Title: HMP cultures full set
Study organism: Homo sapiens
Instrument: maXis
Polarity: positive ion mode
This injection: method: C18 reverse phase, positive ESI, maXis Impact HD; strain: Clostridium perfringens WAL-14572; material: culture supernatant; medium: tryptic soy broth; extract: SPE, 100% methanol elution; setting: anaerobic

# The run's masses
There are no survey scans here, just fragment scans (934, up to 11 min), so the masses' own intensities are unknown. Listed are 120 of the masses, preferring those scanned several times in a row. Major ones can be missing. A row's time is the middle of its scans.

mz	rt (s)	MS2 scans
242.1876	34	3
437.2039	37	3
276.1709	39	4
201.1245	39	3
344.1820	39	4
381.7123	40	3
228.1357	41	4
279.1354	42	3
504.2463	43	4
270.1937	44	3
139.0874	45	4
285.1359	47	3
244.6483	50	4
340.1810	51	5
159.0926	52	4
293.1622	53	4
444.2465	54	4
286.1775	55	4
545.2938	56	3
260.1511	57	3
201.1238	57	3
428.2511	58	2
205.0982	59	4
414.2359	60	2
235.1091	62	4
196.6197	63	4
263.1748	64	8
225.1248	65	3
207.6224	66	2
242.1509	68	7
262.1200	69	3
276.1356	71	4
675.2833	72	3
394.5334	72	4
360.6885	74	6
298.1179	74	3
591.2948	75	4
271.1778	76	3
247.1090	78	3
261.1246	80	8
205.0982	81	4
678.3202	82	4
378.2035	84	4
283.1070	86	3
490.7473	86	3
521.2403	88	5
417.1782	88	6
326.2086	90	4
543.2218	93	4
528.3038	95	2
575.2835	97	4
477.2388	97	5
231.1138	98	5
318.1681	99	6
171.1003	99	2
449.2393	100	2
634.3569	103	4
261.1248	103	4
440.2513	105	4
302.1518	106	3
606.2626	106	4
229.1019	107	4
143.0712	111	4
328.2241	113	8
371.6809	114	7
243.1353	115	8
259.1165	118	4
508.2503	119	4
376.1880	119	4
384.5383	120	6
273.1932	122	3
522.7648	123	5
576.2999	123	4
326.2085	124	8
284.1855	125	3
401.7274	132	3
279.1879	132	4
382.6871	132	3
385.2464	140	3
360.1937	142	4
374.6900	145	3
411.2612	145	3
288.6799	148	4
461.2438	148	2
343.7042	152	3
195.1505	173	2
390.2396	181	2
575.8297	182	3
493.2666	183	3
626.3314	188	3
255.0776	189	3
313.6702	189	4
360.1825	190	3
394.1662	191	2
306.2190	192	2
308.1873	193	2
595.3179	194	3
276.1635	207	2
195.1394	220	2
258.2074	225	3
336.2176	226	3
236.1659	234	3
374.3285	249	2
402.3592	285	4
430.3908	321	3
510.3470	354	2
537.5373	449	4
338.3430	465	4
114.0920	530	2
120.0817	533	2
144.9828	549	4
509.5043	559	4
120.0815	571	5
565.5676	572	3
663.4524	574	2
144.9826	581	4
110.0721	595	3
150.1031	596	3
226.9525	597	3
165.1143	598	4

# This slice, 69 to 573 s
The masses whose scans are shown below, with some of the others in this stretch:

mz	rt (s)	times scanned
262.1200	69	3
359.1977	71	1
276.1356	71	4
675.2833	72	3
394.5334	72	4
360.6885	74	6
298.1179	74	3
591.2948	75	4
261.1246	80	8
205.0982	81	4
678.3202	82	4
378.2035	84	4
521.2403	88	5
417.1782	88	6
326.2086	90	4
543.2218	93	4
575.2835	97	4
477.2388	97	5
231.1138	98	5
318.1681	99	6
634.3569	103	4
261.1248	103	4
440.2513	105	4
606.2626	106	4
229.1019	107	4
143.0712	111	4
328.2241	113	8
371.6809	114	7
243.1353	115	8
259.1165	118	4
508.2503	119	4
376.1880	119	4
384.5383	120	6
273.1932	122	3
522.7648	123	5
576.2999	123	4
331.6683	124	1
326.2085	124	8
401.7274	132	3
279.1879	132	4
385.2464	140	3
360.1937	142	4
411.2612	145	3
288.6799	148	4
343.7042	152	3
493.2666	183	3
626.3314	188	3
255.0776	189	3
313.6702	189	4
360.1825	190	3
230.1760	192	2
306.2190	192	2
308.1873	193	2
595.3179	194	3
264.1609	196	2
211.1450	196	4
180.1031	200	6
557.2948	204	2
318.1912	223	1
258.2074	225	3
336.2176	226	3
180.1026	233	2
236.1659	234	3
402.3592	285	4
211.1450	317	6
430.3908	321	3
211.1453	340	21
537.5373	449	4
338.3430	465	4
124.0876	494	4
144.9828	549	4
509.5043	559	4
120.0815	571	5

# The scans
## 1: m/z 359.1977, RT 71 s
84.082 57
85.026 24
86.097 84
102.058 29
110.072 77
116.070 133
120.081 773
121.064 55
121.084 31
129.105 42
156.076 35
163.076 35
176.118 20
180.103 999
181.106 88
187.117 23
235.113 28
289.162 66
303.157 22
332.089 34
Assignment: Best ion formula, uncertain: C20H27N2O4+. Class: Carboxylic acids and derivatives.
Peak assignments: 84.082 = C5H10N+; 86.097 = C5H12N+; 116.070 = C5H10NO2+; 180.103 = C10H14NO2+

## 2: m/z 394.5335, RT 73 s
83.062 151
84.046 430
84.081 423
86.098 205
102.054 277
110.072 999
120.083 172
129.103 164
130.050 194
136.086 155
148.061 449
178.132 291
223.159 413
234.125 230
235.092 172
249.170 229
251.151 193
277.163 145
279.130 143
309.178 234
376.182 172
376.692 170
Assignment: Low-mass fragments fit 130.050 C5H8NO3+, 129.103 C6H13N2O+, 86.098 C5H12N+, 84.081 C5H10N+. Commonly read as 86.098 (leucine or isoleucine immonium), 84.081 (lysine or pipecolate immonium), though other structures fit.

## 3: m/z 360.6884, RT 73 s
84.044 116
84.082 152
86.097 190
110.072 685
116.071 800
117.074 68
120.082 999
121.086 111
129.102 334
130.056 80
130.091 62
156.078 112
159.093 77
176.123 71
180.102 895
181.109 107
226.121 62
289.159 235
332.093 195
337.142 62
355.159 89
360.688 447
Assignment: Low-mass fragments fit 116.071 C5H10NO2+, 86.097 C5H12N+, 84.082 C5H10N+, 84.044 C4H6NO+. Commonly read as 86.097 (leucine or isoleucine immonium), 84.082 (lysine or pipecolate immonium), though other structures fit.

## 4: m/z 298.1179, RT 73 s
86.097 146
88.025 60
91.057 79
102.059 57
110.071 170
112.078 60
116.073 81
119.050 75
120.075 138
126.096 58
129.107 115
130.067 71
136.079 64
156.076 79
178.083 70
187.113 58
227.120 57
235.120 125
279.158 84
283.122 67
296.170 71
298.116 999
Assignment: Best ion formula, uncertain: C14H17N3NaO3+. This ion alone may not settle the call.

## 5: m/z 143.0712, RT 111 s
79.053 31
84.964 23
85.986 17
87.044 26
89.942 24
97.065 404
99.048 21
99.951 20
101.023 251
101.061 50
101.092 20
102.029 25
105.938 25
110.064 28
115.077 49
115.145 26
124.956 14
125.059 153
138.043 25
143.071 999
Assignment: C7H11O3+; most likely C7H10O3 as [M+H]+. No structure assigned. This scan alone may not settle the call.
Peak assignments: 87.044 = C4H7O2+ (C3H4O lost); 97.065 = C6H9O+ (CH2O2 lost); 101.023 = C4H5O3+ (C3H6 lost); 101.061 = C5H9O2+ (C2H2O lost); 115.077 = C6H11O2+ (CO lost); 125.059 = C7H9O2+ (H2O lost); 143.071 = precursor
Structure candidates for C7H10O3 [M+H]+, most likely first: 0.07 2-Ethyl-4-Hydroxy-5-Methylfuran-3(2h)-One, CCC1OC(C)=C(O)C1=O; 0.04 3-acetyl-3-methyldihydrofuran-2(3H)-one, CC(=O)C1(C)CCOC1=O; 0.89 other

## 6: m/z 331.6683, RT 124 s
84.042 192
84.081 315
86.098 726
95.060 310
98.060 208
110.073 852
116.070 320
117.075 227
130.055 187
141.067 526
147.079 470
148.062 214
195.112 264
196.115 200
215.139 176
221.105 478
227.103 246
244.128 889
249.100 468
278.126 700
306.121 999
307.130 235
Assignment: Low-mass fragments fit 95.060 C5H7N2+, 86.098 C5H12N+, 84.081 C5H10N+. Commonly read as 86.098 (leucine or isoleucine immonium), 84.081 (lysine or pipecolate immonium), though other structures fit.

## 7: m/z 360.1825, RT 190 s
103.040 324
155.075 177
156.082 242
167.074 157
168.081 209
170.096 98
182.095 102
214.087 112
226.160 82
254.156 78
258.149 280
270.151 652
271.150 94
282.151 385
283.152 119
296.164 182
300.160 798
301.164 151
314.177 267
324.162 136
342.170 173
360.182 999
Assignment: C20H26NO5+; most likely C20H25NO5 as [M+H]+. No structure assigned.
Peak assignments: 103.040 = C4H7O3+; 156.082 = C11H10N+; 167.074 = C12H9N+•; 168.081 = C12H10N+; 182.095 = C10H14O3+•; 214.087 = C13H12NO2+; 226.160 = C16H20N+; 254.156 = C17H20NO+; 258.149 = C16H20NO2+; 270.151 = C17H20NO2+ (C3H6O3 lost); 282.151 = C18H20NO2+ (C2H6O3 lost); 300.160 = C18H22NO3+ (C2H4O2 lost); 314.177 = C19H24NO3+ (CH2O2 lost); 324.162 = C20H22NO3+ (2 H2O lost); 342.170 = C20H24NO4+ (H2O lost); 360.182 = precursor

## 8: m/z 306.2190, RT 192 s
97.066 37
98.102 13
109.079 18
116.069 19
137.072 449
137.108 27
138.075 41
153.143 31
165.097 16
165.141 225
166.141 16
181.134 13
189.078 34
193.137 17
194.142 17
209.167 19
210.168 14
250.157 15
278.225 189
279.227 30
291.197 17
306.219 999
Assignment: Mass differences fit CO to 278.225. Low-mass fragments fit 137.108 C8H13N2+, 137.072 C7H9N2O+, 97.066 C6H9O+.

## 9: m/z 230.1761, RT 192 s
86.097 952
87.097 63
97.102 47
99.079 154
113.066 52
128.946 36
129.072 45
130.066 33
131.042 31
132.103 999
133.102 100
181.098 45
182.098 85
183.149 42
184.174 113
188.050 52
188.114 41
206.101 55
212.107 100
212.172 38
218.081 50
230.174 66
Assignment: C12H24NO3+; most likely C12H23NO3 as [M+H]+. No structure assigned. This scan alone may not settle the call.
Peak assignments: 86.097 = C5H12N+; 97.102 = C7H13+; 132.103 = C6H14NO2+ (C6H10O lost); 133.102 = C10H13+; 230.174 = precursor

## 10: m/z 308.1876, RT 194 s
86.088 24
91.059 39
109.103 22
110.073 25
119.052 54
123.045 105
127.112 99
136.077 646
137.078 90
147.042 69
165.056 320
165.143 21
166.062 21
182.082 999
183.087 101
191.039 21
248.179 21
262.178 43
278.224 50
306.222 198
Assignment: [M+H]+ of C17H25NO4; best candidate, uncertain: Tyr-C8:0, CCCCCCCC(=O)NC(Cc1ccc(O)cc1)C(=O)O. Class: Carboxylic acids and derivatives.
Peak assignments: 123.045 = C7H7O2+; 127.112 = C8H15O+; 136.077 = C8H10NO+; 165.056 = C9H9O3+; 182.082 = C9H12NO3+
Structure candidates for C17H25NO4 [M+H]+, most likely first: 0.63 Tyr-C8:0, CCCCCCCC(=O)NC(Cc1ccc(O)cc1)C(=O)O; 0.37 other

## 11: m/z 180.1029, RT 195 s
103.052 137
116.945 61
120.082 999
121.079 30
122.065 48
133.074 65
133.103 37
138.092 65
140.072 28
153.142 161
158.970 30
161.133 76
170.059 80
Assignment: C10H14NO2+; most likely C10H13NO2 as [M+H]+. No structure assigned.
Peak assignments: 138.092 = C8H12NO+ (C2H2O lost)
Structure candidates for C10H13NO2 [M+H]+, most likely first: 0.13 Methyl l-phenylalaninate, COC(=O)C(N)Cc1ccccc1; 0.87 other

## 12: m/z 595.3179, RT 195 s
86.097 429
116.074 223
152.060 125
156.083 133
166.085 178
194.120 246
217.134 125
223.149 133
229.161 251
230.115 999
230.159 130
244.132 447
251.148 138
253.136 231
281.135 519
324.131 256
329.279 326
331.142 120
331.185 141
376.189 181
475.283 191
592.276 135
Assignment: Low-mass fragments fit 86.097 C5H12N+. Commonly read as 86.097 (leucine or isoleucine immonium), though other structures fit.

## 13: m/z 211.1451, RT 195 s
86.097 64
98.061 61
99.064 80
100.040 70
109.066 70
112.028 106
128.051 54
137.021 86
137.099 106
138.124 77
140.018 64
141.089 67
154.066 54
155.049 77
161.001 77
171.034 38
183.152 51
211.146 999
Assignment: Best ion formula, uncertain: C11H19N2O2+.

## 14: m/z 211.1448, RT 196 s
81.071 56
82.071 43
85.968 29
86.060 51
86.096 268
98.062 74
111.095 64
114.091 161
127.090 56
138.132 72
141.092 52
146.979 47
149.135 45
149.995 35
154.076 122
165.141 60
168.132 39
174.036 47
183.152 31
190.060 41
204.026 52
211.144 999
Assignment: Composition C11H19N2O2+; not identified further.

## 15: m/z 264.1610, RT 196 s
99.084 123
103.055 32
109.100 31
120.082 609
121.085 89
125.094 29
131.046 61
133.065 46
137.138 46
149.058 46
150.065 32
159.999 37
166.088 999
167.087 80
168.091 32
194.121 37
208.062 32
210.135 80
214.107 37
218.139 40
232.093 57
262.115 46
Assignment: C15H22NO3+; most likely C15H21NO3 as [M+H]+. No structure assigned. Class: Carboxylic acids and derivatives. This scan alone may not settle the call.
Peak assignments: 133.065 = C9H9O+; 166.088 = C9H12NO2+ (C6H10O lost)
Structure candidates for C15H21NO3 [M+H]+, most likely first: 0.25 Phe-C6:0, CCCCCC(=O)NC(Cc1ccccc1)C(=O)O; 0.06 2-(4-methylpentanoylamino)-3-phenylpropanoic acid, CC(C)CCC(=O)NC(Cc1ccccc1)C(=O)O; 0.69 other

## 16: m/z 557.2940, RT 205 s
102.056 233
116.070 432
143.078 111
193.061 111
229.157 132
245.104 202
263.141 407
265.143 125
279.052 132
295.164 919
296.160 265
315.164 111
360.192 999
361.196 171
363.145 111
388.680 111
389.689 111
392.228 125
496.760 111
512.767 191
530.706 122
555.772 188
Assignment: Low-mass fragments fit 116.070 C5H10NO2+, 102.056 C4H8NO2+.

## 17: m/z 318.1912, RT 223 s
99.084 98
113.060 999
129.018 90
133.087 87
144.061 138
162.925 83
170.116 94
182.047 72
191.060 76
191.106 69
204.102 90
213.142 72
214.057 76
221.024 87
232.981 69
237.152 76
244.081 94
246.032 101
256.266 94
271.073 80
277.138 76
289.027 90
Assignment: Best ion formula, uncertain: C15H28NO6+. This scan alone may not settle the call.
Peak assignments: 113.060 = C6H9O2+; 129.018 = C5H5O4+; 133.087 = C6H13O3+; 191.106 = C12H15O2+; 204.102 = C12H14NO2+

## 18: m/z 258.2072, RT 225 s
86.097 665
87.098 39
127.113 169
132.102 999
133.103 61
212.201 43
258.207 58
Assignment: C14H28NO3+; most likely C14H27NO3 as [M+H]+. No structure assigned.
Peak assignments: 86.097 = C5H12N+; 127.113 = C8H15O+; 132.102 = C6H14NO2+; 212.201 = C13H26NO+ (CH2O2 lost); 258.207 = precursor
Structure candidates for C14H27NO3 [M+H]+, most likely first: 0.14 Leu-C8:0, CCCCCCCC(=O)NC(CC(C)C)C(=O)O; 0.06 3-methyl-2-(octanoylamino)pentanoic acid, CCCCCCCC(=O)NC(C(=O)O)C(C)CC (in silico); 0.80 other

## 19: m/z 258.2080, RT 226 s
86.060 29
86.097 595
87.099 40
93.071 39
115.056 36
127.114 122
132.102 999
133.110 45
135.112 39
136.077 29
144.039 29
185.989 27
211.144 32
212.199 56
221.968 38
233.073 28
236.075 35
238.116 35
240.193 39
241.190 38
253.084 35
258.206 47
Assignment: C14H28NO3+; most likely C14H27NO3 as [M+H]+. No structure assigned.
Peak assignments: 86.097 = C5H12N+; 132.102 = C6H14NO2+; 258.206 = precursor
Structure candidates for C14H27NO3 [M+H]+, most likely first: 0.14 Leu-C8:0, CCCCCCCC(=O)NC(CC(C)C)C(=O)O; 0.06 3-methyl-2-(octanoylamino)pentanoic acid, CCCCCCCC(=O)NC(C(=O)O)C(C)CC (in silico); 0.80 other

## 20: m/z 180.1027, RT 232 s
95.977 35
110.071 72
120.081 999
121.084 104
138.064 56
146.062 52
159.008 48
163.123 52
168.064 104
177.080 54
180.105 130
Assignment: C10H14NO2+; most likely C10H13NO2 as [M+H]+. No structure assigned.
Structure candidates for C10H13NO2 [M+H]+, most likely first: 0.38 Methyl l-phenylalaninate, COC(=O)C(N)Cc1ccccc1; 0.62 other

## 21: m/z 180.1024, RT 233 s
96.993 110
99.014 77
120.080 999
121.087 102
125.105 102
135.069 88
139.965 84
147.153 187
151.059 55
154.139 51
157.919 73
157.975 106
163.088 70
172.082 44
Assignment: Composition C10H14NO2+; not identified further.

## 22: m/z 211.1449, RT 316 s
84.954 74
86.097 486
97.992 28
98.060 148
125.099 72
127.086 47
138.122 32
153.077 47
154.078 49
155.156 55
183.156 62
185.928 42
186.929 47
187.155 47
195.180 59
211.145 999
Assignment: Composition C11H19N2O2+; not identified further.
Peak assignments: 86.097 = C5H12N+; 98.060 = C5H8NO+; 155.156 = C9H19N2+ (C2O2 lost); 211.145 = precursor

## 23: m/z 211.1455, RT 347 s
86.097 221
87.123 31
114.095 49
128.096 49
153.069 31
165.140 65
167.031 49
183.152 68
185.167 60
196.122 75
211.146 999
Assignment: C11H19N2O2+; most likely C11H18N2O2 as [M+H]+. No structure assigned.
Peak assignments: 86.097 = C5H12N+; 165.140 = C10H17N2+ (CH2O2 lost); 196.122 = C10H16N2O2+•; 211.146 = precursor
Structure candidates for C11H18N2O2 [M+H]+, most likely first: 0.35 Cyclo(proline-leucine), CC(C)CC1NC(=O)C2CCCN2C1=O; 0.65 other

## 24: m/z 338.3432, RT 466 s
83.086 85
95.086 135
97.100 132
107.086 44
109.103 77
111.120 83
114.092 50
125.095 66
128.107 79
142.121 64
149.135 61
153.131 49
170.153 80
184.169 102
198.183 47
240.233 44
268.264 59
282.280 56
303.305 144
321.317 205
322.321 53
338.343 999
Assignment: C22H44NO+; most likely C22H43NO as [M+H]+. No structure assigned. Class: Fatty Acyls.
Peak assignments: 83.086 = C6H11+; 95.086 = C7H11+; 107.086 = C8H11+; 114.092 = C6H12NO+; 128.107 = C7H14NO+; 184.169 = C11H22NO+; 240.233 = C15H30NO+ (C7H14 lost); 268.264 = C17H34NO+ (C5H10 lost); 282.280 = C18H36NO+ (C4H8 lost); 303.305 = C22H39+ (H2O + NH3 lost); 321.317 = C22H41O+ (NH3 lost); 338.343 = precursor

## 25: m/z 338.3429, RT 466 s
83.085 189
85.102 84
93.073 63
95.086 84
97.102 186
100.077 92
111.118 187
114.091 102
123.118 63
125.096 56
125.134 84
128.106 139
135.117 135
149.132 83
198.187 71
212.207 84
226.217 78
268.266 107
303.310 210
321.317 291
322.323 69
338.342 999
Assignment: C22H44NO+; most likely C22H43NO as [M+H]+. No structure assigned. Class: Fatty Acyls.
Peak assignments: 83.085 = C6H11+; 85.102 = C6H13+; 95.086 = C7H11+; 97.102 = C7H13+; 111.118 = C8H15+; 114.091 = C6H12NO+; 125.096 = C8H13O+; 125.134 = C9H17+; 135.117 = C10H15+; 198.187 = C12H24NO+; 226.217 = C14H28NO+; 321.317 = C22H41O+ (NH3 lost); 338.342 = precursor

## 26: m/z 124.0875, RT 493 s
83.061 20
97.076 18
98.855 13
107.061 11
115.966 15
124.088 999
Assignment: Composition C6H10N3+; not identified further.
Peak assignments: 83.061 = C4H7N2+ (C2H3N lost); 97.076 = C5H9N2+ (HCN lost); 107.061 = C6H7N2+ (NH3 lost); 124.088 = precursor

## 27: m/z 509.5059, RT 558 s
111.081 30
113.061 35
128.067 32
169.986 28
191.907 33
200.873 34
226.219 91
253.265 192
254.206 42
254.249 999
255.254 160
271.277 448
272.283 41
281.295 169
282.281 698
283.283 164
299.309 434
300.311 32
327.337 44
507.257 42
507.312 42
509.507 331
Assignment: C32H65N2O2+; most likely C32H64N2O2 as [M+H]+. No structure assigned. Class: Fatty Acyls.
Peak assignments: 226.219 = C14H28NO+; 253.265 = C16H33N2+; 254.249 = C16H32NO+; 271.277 = C16H35N2O+; 281.295 = C18H37N2+; 282.281 = C18H36NO+; 327.337 = C20H43N2O+; 509.507 = precursor
Structure candidates for C32H64N2O2 [M+H]+, most likely first: 0.50 N-[2-(tetradecanoylamino)ethyl]hexadecanamide, CCCCCCCCCCCCCCCC(=O)NCCNC(=O)CCCCCCCCCCCCC; 0.50 other

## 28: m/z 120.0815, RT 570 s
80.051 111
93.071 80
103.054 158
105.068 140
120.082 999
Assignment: Composition C8H10N+; not identified further.
Peak assignments: 80.051 = C5H6N+ (C3H4 lost); 93.071 = C7H9+ (HCN lost); 103.054 = C8H7+ (NH3 lost)

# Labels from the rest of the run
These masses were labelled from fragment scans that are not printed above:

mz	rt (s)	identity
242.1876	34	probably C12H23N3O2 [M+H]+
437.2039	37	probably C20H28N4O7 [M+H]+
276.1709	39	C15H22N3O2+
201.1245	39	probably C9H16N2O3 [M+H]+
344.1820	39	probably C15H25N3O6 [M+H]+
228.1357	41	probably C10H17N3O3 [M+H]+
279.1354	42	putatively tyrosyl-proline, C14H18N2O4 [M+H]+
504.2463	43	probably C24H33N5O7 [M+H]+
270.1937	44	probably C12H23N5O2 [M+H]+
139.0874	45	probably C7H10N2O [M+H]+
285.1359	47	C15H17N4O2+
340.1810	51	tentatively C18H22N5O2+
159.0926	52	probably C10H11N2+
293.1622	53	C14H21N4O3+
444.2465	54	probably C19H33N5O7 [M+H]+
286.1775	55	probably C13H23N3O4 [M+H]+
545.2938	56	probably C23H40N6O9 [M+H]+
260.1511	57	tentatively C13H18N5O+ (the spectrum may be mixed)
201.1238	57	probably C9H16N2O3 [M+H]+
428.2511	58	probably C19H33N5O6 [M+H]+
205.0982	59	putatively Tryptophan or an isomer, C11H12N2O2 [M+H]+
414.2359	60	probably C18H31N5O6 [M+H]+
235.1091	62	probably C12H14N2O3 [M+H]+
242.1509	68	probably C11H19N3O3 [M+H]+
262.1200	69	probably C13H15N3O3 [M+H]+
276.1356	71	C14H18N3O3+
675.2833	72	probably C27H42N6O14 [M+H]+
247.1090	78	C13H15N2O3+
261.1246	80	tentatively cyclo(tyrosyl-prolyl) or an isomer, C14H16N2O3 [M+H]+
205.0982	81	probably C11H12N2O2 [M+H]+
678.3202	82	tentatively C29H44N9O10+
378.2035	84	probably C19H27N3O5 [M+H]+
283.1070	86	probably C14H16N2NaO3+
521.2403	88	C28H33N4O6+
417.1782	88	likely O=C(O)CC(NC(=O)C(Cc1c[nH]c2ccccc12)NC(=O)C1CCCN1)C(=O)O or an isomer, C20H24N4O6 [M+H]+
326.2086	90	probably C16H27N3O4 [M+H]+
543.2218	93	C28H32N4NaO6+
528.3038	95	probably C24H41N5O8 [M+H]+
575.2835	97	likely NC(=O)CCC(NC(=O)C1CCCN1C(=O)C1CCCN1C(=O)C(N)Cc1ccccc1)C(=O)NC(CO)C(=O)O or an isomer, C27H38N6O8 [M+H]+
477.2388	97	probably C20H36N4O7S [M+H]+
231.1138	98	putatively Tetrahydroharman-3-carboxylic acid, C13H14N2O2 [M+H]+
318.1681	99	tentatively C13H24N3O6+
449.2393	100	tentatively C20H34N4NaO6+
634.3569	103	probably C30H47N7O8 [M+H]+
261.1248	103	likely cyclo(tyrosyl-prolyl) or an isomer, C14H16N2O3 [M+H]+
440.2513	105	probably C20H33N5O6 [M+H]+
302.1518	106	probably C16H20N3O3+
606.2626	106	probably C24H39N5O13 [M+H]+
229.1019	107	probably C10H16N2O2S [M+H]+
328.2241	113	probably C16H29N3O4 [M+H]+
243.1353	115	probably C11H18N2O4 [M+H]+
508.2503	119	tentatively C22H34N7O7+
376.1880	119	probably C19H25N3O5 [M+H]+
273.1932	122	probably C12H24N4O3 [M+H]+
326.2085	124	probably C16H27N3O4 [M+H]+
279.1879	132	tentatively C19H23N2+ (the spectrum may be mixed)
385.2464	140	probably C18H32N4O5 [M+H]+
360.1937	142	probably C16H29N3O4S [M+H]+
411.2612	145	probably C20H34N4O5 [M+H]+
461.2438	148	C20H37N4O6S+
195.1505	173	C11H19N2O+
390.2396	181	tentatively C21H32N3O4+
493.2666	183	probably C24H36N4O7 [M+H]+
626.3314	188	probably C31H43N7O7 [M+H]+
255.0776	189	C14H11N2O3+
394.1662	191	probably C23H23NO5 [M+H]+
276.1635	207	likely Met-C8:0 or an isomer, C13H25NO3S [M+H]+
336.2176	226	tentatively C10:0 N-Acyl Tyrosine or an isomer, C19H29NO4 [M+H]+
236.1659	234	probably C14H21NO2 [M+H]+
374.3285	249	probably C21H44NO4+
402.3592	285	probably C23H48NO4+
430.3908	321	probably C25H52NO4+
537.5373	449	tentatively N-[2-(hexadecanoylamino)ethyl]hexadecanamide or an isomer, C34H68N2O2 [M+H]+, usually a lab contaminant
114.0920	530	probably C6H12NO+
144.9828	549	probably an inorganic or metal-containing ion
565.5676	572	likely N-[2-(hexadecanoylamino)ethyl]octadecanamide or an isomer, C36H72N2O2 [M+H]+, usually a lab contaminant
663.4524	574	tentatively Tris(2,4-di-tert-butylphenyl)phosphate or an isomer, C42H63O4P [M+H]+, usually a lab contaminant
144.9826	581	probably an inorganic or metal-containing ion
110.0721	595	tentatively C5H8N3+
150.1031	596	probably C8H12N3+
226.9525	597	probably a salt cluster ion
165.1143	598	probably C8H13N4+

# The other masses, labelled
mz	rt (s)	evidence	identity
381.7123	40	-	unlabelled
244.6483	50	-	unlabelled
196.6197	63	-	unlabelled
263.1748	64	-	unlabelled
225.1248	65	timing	probably [M+H-NH3]+ of the molecule that gives 242.1509 (C11H19N3O3)
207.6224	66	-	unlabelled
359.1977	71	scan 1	tentatively C20H27N2O4+
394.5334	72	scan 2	unlabelled
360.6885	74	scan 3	unlabelled
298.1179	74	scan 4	tentatively C14H17N3NaO3+
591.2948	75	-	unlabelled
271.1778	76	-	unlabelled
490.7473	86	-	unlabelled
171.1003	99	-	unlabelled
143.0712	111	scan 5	probably C7H10O3 [M+H]+
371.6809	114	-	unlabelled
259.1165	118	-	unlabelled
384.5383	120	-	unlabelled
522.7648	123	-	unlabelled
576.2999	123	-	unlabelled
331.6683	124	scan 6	unlabelled
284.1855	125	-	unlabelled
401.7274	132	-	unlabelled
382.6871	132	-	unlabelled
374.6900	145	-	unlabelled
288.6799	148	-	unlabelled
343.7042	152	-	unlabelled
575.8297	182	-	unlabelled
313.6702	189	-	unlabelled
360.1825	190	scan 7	probably C20H25NO5 [M+H]+
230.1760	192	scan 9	probably C12H23NO3 [M+H]+
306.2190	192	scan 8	unlabelled
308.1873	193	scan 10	tentatively Tyr-C8:0, C17H25NO4 [M+H]+
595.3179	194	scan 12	unlabelled
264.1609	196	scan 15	probably C15H21NO3 [M+H]+
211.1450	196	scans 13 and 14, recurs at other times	tentatively C11H19N2O2+ (perhaps background, or a peak's tail)
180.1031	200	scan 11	probably C10H13NO2 [M+H]+
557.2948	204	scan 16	unlabelled
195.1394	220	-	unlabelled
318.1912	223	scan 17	tentatively C15H28NO6+
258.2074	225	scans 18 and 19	probably C14H27NO3 [M+H]+
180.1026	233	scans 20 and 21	probably C10H13NO2 [M+H]+
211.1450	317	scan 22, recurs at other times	C11H19N2O2+ (perhaps background, or a peak's tail)
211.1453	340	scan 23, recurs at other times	probably C11H18N2O2 [M+H]+ (perhaps background, or a peak's tail)
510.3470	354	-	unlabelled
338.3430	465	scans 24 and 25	probably C22H43NO [M+H]+
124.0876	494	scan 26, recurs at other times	C6H10N3+ (perhaps background, or a peak's tail)
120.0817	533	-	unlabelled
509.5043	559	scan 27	probably C32H64N2O2 [M+H]+
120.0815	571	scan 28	C8H10N+

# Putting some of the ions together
- At 68 s, 2 masses probably come from one molecule, C11H19N3O3: 242.1509 [M+H]+ and 225.1248 [M+H-NH3]+.